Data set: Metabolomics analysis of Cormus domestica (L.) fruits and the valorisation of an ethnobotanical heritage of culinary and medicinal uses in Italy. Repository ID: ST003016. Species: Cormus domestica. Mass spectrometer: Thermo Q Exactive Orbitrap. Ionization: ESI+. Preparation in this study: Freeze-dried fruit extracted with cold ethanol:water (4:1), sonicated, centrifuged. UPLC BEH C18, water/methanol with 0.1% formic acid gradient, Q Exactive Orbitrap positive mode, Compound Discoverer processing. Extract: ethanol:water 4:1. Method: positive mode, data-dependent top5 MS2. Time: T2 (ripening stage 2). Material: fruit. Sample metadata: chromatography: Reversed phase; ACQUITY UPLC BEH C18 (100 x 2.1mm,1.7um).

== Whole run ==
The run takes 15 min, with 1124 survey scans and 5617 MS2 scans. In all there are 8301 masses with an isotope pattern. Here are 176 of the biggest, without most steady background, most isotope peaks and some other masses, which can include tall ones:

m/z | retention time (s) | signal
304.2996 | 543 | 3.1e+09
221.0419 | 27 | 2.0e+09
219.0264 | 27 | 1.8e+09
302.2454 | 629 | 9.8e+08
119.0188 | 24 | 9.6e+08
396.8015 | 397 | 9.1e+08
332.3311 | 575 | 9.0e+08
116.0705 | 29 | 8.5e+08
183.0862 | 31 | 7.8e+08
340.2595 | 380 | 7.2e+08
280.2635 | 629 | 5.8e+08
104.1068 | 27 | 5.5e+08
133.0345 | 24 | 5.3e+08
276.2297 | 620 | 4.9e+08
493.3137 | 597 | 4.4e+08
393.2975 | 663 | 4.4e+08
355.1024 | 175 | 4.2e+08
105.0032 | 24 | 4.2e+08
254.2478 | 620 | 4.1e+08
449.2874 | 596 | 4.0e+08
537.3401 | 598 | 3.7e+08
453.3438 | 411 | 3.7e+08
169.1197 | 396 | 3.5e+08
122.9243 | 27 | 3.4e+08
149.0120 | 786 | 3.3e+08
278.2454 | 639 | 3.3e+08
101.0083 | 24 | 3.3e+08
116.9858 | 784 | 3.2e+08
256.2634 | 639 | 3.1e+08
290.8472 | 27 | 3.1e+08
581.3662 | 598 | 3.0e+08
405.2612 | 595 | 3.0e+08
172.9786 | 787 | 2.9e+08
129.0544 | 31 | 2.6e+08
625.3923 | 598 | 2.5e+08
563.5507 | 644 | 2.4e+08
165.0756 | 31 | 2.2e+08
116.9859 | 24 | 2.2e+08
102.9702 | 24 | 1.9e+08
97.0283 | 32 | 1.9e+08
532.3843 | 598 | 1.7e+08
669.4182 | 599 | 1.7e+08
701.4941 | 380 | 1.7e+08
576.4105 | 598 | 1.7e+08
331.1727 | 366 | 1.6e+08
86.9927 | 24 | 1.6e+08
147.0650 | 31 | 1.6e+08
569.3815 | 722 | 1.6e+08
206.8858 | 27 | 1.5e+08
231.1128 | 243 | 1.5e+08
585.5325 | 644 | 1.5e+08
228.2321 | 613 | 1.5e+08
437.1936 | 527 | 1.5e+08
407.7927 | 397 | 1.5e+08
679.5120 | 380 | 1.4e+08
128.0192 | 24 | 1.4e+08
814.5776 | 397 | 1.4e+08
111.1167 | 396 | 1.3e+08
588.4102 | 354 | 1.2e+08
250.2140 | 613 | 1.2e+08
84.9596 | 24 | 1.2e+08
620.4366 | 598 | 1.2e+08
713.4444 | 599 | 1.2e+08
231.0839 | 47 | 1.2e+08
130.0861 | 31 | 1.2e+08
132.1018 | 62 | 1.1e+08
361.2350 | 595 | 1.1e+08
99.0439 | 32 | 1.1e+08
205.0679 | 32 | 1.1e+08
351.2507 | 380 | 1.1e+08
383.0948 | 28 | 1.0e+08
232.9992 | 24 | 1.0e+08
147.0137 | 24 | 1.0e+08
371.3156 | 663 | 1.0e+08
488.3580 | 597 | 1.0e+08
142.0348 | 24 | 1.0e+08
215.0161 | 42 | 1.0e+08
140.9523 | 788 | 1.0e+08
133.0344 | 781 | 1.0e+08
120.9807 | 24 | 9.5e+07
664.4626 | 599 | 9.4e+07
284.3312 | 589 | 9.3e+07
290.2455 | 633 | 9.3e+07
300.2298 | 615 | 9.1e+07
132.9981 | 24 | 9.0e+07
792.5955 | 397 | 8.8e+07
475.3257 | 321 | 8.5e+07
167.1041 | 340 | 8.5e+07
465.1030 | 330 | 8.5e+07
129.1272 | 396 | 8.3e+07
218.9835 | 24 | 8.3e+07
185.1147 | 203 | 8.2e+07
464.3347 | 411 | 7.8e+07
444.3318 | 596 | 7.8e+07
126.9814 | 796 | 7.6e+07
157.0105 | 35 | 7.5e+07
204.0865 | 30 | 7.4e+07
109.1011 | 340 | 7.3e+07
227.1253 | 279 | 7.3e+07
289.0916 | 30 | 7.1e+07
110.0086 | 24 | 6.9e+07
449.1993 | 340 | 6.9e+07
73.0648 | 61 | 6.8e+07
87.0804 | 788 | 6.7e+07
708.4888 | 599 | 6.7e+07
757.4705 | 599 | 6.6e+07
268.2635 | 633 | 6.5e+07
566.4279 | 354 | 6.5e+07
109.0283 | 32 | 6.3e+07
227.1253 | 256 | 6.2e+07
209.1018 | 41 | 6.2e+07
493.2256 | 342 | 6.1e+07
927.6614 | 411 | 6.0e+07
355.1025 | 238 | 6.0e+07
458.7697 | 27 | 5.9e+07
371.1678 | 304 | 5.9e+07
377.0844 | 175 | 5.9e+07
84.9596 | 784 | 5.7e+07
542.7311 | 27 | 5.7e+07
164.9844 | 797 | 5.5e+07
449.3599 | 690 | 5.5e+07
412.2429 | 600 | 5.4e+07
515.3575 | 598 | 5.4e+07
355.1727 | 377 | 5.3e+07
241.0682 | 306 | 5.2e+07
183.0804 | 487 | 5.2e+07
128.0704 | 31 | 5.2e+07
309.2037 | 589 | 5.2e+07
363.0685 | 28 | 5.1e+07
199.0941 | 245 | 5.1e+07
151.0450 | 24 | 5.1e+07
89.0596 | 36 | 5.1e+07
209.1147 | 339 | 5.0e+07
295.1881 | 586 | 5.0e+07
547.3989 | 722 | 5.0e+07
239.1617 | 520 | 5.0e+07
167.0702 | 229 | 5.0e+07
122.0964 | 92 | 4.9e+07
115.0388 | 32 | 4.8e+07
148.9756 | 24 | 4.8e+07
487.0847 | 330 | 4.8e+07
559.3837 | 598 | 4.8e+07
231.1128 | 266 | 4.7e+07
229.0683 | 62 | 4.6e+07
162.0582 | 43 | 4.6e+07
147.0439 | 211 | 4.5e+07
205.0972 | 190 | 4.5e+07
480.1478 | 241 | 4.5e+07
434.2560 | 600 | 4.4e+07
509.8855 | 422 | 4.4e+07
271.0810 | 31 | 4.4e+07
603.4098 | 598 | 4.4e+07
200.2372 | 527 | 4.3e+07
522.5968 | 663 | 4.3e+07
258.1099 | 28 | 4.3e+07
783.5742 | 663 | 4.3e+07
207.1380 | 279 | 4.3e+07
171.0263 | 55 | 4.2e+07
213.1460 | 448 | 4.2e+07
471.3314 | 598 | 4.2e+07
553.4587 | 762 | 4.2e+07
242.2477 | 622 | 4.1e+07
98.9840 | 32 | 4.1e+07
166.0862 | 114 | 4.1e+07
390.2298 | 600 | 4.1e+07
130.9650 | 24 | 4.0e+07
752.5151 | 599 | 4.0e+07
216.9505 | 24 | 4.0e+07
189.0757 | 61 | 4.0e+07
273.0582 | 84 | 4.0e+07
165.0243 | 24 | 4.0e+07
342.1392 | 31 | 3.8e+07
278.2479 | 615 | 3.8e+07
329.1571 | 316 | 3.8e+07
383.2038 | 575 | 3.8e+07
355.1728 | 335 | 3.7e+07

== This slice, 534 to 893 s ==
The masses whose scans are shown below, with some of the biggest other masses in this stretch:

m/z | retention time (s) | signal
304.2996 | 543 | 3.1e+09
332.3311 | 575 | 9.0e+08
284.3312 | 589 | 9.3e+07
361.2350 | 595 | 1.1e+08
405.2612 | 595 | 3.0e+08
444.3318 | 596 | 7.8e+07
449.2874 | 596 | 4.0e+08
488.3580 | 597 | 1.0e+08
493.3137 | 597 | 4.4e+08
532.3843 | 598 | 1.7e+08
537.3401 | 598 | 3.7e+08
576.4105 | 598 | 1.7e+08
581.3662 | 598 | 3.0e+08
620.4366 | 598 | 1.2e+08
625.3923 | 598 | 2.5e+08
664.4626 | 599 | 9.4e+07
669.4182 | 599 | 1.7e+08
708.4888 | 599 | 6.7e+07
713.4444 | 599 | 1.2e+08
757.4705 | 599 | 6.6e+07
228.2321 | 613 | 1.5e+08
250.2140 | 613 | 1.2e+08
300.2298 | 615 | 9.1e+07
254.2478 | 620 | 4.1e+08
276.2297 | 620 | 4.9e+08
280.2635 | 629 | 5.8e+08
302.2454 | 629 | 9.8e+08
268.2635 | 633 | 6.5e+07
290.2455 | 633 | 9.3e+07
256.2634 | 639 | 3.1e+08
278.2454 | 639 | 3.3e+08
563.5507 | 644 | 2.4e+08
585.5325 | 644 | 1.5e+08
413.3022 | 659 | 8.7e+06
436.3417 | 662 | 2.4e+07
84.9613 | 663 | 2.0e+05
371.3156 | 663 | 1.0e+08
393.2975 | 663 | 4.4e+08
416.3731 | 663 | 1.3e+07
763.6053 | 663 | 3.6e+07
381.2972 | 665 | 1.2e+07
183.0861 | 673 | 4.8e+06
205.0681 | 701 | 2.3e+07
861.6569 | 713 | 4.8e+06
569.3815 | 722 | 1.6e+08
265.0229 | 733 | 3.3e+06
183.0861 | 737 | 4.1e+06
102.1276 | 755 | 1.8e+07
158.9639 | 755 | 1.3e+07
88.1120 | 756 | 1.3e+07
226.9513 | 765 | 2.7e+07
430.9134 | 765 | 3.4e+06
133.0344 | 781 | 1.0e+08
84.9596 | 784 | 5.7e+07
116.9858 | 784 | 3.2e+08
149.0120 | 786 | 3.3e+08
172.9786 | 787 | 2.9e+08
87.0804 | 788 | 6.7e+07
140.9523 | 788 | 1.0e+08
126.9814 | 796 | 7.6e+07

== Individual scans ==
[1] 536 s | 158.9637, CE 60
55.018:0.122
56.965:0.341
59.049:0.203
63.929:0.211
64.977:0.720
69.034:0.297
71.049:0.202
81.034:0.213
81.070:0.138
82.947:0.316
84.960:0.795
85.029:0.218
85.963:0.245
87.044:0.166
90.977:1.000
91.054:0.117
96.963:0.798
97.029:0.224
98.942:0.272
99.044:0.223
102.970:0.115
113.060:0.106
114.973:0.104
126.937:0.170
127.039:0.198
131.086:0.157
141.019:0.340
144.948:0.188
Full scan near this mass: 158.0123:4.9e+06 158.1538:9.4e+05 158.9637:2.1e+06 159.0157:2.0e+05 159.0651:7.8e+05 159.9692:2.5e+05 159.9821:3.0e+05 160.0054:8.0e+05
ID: Precursor loses CH4O to 126.937, CO2 to 114.973, C2H4O2 to 98.942.

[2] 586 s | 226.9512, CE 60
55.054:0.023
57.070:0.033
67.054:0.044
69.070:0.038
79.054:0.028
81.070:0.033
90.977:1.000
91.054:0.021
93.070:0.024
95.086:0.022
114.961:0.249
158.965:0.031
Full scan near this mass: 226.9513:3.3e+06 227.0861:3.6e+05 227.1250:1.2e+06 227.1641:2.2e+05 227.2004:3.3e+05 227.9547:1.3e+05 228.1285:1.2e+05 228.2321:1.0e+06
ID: Likely salt cluster ion.

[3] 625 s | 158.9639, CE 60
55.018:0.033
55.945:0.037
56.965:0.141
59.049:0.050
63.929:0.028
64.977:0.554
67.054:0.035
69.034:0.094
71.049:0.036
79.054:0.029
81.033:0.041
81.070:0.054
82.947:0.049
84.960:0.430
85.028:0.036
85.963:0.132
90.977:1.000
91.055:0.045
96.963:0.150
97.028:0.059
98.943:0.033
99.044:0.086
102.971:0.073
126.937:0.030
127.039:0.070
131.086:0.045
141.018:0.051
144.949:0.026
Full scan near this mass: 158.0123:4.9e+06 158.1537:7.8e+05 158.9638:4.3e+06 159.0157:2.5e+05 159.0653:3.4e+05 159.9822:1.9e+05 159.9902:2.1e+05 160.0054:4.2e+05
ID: Likely salt cluster ion. This scan alone may not settle the call.

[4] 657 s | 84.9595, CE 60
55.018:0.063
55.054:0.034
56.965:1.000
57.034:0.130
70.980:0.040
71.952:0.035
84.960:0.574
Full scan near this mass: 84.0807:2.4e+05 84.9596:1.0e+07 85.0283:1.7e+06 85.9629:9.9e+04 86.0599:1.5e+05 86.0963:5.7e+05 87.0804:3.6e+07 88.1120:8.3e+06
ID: Likely inorganic or metal-containing ion.

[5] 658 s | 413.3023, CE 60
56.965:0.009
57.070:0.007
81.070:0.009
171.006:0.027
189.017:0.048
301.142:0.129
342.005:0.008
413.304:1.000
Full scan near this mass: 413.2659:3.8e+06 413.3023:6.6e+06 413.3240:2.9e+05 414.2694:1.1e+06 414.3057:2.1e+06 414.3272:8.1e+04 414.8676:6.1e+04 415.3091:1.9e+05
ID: Low-mass fragments fit 81.070 C6H9+, 57.070 C4H9+.

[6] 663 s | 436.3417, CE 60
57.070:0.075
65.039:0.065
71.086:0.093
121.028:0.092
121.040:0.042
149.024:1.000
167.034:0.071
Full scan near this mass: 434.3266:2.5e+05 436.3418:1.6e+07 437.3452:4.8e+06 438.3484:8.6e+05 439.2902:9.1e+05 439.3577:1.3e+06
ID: Likely Diisononyl phthalate, CC(C)CCCCCCOC(=O)c1ccccc1C(=O)OCCCCCCC(C)C or a close isomer (C26H42O4, [M+NH4]+).
Assigned peaks:
  m/z 167.034 C8H7O4+
  m/z 149.024 C8H5O3+
  m/z 121.028 C7H5O2+
  m/z 71.086 C5H11+
  m/z 65.039 C5H5+
  m/z 57.070 C4H9+

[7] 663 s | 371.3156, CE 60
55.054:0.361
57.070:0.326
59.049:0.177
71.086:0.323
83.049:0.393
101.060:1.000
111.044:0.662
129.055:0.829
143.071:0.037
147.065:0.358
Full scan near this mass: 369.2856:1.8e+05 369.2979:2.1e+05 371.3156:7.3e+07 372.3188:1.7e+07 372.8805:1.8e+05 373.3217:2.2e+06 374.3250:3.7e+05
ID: [M+H]+, C22H42O4, CCCCC(CC)COC(=O)CCCCC(=O)OCC(CC)CCCC, Di(2-ethylhexyl) adipate [level 2]. (Fatty Acyls).
Assigned peaks:
  m/z 147.065 C6H11O4+
  m/z 129.055 C6H9O3+
  m/z 111.044 C6H7O2+
  m/z 101.060 C5H9O2+
  m/z 83.049 C5H7O+
  m/z 71.086 C5H11+
  m/z 57.070 C4H9+ from *CCCC
  m/z 55.054 C4H7+

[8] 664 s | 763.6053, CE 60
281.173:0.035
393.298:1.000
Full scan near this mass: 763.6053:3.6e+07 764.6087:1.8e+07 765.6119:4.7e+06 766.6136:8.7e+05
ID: Elutes with scan 7, and together they fit one molecule, C22H42O4, as [M+H]+ there and [2M+Na]+ here. So this ion is probably C44H84NaO8+.
Assigned peaks:
  m/z 393.298 C22H42NaO4+

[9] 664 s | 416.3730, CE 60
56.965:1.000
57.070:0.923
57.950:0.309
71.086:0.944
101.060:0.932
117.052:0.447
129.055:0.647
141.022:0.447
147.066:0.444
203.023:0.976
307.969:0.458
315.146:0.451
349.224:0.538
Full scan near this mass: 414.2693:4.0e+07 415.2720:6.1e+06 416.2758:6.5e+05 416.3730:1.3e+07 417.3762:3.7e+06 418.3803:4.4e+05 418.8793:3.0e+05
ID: Ion C24H50NO4+, likely [M+NH4]+ of C24H46O4; structure open.

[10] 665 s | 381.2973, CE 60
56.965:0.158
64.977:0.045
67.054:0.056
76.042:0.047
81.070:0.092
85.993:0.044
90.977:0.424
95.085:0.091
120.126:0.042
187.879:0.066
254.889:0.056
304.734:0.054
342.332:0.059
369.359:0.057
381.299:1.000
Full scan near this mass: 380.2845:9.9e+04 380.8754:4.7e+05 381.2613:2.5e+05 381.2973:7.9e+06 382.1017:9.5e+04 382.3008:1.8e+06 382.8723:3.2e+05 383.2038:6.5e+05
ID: Low-mass fragments fit 95.085 C7H11+, 81.070 C6H9+, 67.054 C5H7+.

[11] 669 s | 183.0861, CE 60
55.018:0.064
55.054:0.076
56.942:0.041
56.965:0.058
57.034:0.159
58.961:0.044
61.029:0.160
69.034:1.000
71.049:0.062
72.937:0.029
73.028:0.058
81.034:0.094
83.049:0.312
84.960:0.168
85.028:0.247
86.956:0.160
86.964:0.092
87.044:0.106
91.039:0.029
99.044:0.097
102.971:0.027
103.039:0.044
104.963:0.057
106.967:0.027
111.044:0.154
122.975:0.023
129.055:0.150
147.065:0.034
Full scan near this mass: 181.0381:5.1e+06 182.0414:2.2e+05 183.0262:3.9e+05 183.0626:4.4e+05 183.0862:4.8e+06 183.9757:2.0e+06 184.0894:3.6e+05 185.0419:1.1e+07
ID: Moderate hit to Mannitol, OCC(O)C(O)C(O)C(O)CO; C6H14O6 as [M+H]+. The formula is firmer than the structure. Belongs to Organic oxygen compounds > Organooxygen compounds.
Assigned peaks:
  m/z 147.065 C6H11O4+
  m/z 129.055 C6H9O3+
  m/z 111.044 C6H7O2+
  m/z 103.039 C4H7O3+
  m/z 99.044 C5H7O2+
  m/z 91.039 C3H7O3+
  m/z 87.044 C4H7O2+
  m/z 85.028 C4H5O2+
  m/z 83.049 C5H7O+
  m/z 81.034 C5H5O+
  m/z 73.028 C3H5O2+
  m/z 71.049 C4H7O+
  m/z 69.034 C4H5O+
  m/z 61.029 C2H5O2+
  m/z 57.034 C3H5O+
  m/z 55.054 C4H7+
  m/z 55.018 C3H3O+

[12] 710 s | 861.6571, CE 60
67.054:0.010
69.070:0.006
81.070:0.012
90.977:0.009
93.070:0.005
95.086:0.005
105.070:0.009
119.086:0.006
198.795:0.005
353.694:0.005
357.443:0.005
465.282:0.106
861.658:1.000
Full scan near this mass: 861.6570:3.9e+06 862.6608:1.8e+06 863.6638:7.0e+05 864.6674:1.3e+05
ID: Low-mass fragments fit 105.070 C8H9+, 93.070 C7H9+, 81.070 C6H9+, 69.070 C5H9+, 67.054 C5H7+.

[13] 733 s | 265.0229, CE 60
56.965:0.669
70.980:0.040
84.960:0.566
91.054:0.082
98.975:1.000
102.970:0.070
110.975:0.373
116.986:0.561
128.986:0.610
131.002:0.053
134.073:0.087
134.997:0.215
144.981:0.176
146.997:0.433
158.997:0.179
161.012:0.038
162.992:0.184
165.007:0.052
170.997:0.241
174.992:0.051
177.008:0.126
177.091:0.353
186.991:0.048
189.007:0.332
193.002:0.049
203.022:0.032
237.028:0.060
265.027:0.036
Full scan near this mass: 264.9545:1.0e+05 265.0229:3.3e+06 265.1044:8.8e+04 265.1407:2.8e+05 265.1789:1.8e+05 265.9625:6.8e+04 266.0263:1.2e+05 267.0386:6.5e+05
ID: Probably not a sample metabolite as such: calcium adduct ion, CaC7H13O8+.

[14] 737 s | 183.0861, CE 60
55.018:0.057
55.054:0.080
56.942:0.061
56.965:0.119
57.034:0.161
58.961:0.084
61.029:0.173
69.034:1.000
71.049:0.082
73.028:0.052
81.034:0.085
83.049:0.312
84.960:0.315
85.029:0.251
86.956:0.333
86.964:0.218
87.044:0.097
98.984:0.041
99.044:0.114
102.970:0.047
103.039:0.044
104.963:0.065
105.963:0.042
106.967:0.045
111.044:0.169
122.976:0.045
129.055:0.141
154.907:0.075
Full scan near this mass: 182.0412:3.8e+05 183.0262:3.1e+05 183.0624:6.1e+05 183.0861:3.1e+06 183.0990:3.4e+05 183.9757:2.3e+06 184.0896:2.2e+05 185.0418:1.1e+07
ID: Likely Mannitol, OCC(O)C(O)C(O)C(O)CO or a close isomer (C6H14O6, [M+H]+).
Assigned peaks:
  m/z 129.055 C6H9O3+
  m/z 111.044 C6H7O2+
  m/z 103.039 C4H7O3+
  m/z 99.044 C5H7O2+
  m/z 87.044 C4H7O2+
  m/z 85.029 C4H5O2+
  m/z 83.049 C5H7O+
  m/z 81.034 C5H5O+
  m/z 73.028 C3H5O2+
  m/z 71.049 C4H7O+
  m/z 69.034 C4H5O+
  m/z 61.029 C2H5O2+
  m/z 57.034 C3H5O+
  m/z 55.054 C4H7+
  m/z 55.018 C3H3O+

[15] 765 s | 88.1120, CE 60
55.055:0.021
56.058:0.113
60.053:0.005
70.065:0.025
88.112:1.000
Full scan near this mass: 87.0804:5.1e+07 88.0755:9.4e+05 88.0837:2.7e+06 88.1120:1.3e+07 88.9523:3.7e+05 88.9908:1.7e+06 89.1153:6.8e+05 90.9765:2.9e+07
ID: Best ion formula, uncertain: C5H14N+.

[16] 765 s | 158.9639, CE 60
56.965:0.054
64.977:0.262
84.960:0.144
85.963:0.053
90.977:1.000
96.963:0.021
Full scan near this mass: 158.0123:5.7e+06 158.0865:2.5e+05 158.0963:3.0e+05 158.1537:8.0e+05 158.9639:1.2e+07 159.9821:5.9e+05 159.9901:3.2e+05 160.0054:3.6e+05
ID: Likely salt cluster ion.

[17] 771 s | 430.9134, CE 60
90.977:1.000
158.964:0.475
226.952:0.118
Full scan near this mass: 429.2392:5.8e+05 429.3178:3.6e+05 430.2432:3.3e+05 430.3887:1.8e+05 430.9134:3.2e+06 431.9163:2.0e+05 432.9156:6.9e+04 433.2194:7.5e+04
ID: Likely salt cluster ion.

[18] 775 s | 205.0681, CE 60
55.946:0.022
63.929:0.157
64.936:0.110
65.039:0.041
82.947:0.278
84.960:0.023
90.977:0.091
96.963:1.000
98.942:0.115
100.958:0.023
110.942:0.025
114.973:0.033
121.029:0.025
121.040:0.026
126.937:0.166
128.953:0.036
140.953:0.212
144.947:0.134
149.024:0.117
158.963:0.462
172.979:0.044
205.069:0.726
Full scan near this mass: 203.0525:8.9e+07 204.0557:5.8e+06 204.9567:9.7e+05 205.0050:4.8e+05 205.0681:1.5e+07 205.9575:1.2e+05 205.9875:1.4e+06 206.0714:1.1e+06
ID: Composition C6H14NaO6+; not identified further. Another ion of the same compound would help confirm this. Much of the strong signal is not assigned to this ion.

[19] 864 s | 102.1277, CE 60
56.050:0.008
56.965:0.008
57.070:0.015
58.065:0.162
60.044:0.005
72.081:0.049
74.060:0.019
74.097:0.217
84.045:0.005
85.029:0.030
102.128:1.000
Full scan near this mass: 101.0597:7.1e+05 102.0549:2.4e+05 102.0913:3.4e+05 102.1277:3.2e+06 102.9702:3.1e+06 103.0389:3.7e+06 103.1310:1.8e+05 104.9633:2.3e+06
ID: Ion C6H16N+, likely [M+H]+ of C6H15N; structure open.
Assigned peaks:
  m/z 102.128 precursor
  m/z 74.097 C4H12N+
  m/z 72.081 C4H10N+
  m/z 58.065 C3H8N+
  m/z 57.070 C4H9+
Candidates for C6H15N [M+H]+, with the chance of each:
  0.45 Triethylamine, CCN(CC)CC
  0.55 other

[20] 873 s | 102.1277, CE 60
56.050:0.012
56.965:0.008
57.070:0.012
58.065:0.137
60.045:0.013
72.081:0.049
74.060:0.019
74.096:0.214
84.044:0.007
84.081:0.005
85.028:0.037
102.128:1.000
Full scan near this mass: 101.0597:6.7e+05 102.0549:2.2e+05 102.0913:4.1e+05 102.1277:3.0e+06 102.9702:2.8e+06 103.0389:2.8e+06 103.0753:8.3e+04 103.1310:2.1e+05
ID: Ion C6H16N+, likely [M+H]+ of C6H15N; structure open. Class: Organonitrogen compounds.
Assigned peaks:
  m/z 102.128 precursor
  m/z 74.096 C4H12N+
  m/z 72.081 C4H10N+
  m/z 58.065 C3H8N+
  m/z 57.070 C4H9+
Candidates for C6H15N [M+H]+, with the chance of each:
  0.45 Triethylamine, CCN(CC)CC
  0.55 other

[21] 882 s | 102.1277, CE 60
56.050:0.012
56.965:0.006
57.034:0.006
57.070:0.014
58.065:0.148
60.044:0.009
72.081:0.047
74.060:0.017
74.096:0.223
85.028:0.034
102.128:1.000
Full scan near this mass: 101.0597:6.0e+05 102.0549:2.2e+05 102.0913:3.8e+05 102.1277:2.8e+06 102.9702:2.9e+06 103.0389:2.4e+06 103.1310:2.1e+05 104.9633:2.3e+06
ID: Ion C6H16N+, likely [M+H]+ of C6H15N; structure open. Class: Organonitrogen compounds.
Assigned peaks:
  m/z 102.128 precursor
  m/z 74.096 C4H12N+
  m/z 72.081 C4H10N+
  m/z 58.065 C3H8N+
  m/z 57.070 C4H9+
Candidates for C6H15N [M+H]+, with the chance of each:
  0.45 Triethylamine, CCN(CC)CC
  0.55 other

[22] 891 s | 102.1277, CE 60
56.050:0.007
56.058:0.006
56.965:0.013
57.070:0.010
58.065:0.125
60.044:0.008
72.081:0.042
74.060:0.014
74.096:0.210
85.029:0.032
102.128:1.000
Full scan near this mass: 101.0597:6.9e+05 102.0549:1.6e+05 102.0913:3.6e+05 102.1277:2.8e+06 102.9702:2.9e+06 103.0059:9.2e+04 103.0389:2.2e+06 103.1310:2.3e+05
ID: Composition C6H16N+; not identified further.
Assigned peaks:
  m/z 102.128 precursor
  m/z 74.096 C4H12N+
  m/z 72.081 C4H10N+
  m/z 58.065 C3H8N+
  m/z 57.070 C4H9+

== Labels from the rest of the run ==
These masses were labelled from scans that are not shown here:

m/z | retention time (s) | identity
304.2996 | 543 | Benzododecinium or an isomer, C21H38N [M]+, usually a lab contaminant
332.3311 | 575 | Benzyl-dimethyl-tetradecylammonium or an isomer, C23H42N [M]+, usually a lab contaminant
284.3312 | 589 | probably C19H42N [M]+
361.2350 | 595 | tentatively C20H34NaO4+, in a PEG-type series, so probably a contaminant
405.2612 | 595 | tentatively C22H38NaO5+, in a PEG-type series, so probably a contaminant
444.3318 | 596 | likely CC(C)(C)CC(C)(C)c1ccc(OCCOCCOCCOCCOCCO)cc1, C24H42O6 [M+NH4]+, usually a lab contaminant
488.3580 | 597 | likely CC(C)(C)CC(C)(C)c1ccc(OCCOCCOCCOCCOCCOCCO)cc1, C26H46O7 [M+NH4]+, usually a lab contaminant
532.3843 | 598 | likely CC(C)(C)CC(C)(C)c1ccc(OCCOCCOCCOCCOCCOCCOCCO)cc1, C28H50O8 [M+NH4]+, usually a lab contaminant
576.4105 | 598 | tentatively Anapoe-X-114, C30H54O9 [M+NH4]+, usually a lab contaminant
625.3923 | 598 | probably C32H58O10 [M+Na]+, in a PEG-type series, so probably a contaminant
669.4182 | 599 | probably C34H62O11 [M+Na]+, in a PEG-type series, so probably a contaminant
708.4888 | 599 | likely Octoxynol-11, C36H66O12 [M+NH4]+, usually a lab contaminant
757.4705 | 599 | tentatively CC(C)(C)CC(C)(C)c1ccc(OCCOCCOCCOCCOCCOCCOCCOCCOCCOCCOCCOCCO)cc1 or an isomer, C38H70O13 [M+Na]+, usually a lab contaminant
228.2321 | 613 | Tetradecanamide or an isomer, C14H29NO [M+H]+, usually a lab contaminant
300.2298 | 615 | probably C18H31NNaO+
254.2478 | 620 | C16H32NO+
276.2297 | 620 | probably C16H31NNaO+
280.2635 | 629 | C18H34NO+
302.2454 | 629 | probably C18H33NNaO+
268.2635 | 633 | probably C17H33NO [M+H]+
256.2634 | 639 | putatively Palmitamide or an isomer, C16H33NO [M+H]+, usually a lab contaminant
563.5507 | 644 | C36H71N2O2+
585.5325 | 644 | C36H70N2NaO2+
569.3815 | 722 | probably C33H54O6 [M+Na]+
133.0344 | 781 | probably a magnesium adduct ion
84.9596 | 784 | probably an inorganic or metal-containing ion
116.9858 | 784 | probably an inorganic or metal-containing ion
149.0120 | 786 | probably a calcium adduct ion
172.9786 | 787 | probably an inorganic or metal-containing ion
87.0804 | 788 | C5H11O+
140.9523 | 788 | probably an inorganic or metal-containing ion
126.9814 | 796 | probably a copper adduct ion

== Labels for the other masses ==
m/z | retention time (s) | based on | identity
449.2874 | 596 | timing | probably [M+Na]+ of the molecule that gives 444.3318 (likely CC(C)(C)CC(C)(C)c1ccc(OCCOCCOCCOCCOCCO)cc1), usually a lab contaminant
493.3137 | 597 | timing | probably [M+Na]+ of the molecule that gives 488.3580 (C26H46O7), usually a lab contaminant
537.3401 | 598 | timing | probably [M+Na]+ of the molecule that gives 532.3843 (C28H50O8), usually a lab contaminant
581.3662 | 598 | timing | probably [M+Na]+ of the molecule that gives 576.4105 (tentatively Anapoe-X-114), usually a lab contaminant
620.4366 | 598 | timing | probably [M+NH4]+ of the molecule that gives 625.3923 (C32H58O10), in a PEG-type series, so probably a contaminant
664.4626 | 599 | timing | probably [M+NH4]+ of the molecule that gives 669.4182 (C34H62O11), in a PEG-type series, so probably a contaminant
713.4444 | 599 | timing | probably [M+Na]+ of the molecule that gives 708.4888 (likely Octoxynol-11), usually a lab contaminant
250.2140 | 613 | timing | probably [M+Na]+ of the molecule that gives 228.2321 (Tetradecanamide or an isomer), usually a lab contaminant
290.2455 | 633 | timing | probably [M+Na]+ of the molecule that gives 268.2635 (C17H33NO)
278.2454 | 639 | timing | probably [M+Na]+ of the molecule that gives 256.2634 (putatively Palmitamide or an isomer), usually a lab contaminant
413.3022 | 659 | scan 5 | unknown
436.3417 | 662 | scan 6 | likely Diisononyl phthalate or an isomer, C26H42O4 [M+NH4]+, usually a lab contaminant
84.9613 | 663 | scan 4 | probably an inorganic or metal-containing ion
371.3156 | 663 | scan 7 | putatively Di(2-ethylhexyl) adipate, C22H42O4 [M+H]+, usually a lab contaminant
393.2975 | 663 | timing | probably [M+Na]+ of the molecule that gives 371.3156 (putatively Di(2-ethylhexyl) adipate), usually a lab contaminant
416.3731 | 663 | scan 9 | probably C24H46O4 [M+NH4]+
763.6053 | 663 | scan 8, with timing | probably [2M+Na]+ of the molecule that gives 371.3156 (putatively Di(2-ethylhexyl) adipate), usually a lab contaminant
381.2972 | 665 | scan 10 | unknown
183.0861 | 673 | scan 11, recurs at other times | tentatively Mannitol or an isomer, C6H14O6 [M+H]+ (perhaps background, or a peak's tail)
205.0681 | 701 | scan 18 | probably C6H14NaO6+ (the spectrum may be mixed)
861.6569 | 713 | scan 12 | unknown
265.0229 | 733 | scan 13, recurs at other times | probably a calcium adduct ion (perhaps background, or a peak's tail)
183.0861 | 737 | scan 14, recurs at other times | likely Mannitol or an isomer, C6H14O6 [M+H]+ (perhaps background, or a peak's tail)
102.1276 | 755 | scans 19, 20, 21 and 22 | probably C6H15N [M+H]+
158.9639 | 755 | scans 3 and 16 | probably a salt cluster ion
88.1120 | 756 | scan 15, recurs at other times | tentatively C5H14N+ (perhaps background, or a peak's tail)
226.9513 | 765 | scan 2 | probably a salt cluster ion
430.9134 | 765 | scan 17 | probably a salt cluster ion

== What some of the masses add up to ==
- At 596 s, 2 masses probably come from one molecule, likely CC(C)(C)CC(C)(C)c1ccc(OCCOCCOCCOCCOCCO)cc1 (C24H42O6), usually a lab contaminant: 444.3318 [M+NH4]+ and 449.2874 [M+Na]+.
- At 597 s, 2 masses probably come from one molecule, likely CC(C)(C)CC(C)(C)c1ccc(OCCOCCOCCOCCOCCOCCO)cc1 (C26H46O7), usually a lab contaminant: 488.3580 [M+NH4]+ and 493.3137 [M+Na]+.
- At 598 s, 2 masses probably come from one molecule, likely CC(C)(C)CC(C)(C)c1ccc(OCCOCCOCCOCCOCCOCCOCCO)cc1 (C28H50O8), usually a lab contaminant: 532.3843 [M+NH4]+ and 537.3401 [M+Na]+.
- At 598 s, 2 masses probably come from one molecule, tentatively Anapoe-X-114 (C30H54O9), usually a lab contaminant: 576.4105 [M+NH4]+ and 581.3662 [M+Na]+.
- At 598 s, 2 masses probably come from one molecule, C32H58O10, in a PEG-type series, so probably a contaminant: 625.3923 [M+Na]+ and 620.4366 [M+NH4]+.
- At 599 s, 2 masses probably come from one molecule, likely Octoxynol-11 (C36H66O12), usually a lab contaminant: 708.4888 [M+NH4]+ and 713.4444 [M+Na]+.
- At 599 s, 2 masses probably come from one molecule, C34H62O11, in a PEG-type series, so probably a contaminant: 669.4182 [M+Na]+ and 664.4626 [M+NH4]+.
- At 613 s, 2 masses probably come from one molecule, Tetradecanamide or an isomer (C14H29NO), usually a lab contaminant: 228.2321 [M+H]+ and 250.2140 [M+Na]+.
- At 633 s, 2 masses probably come from one molecule, C17H33NO: 268.2635 [M+H]+ and 290.2455 [M+Na]+.
- At 639 s, 2 masses probably come from one molecule, putatively Palmitamide or an isomer (C16H33NO), usually a lab contaminant: 256.2634 [M+H]+ and 278.2454 [M+Na]+.
- At 663 s, 3 masses probably come from one molecule, putatively Di(2-ethylhexyl) adipate (C22H42O4), usually a lab contaminant: 371.3156 [M+H]+, 393.2975 [M+Na]+ and 763.6053 [2M+Na]+.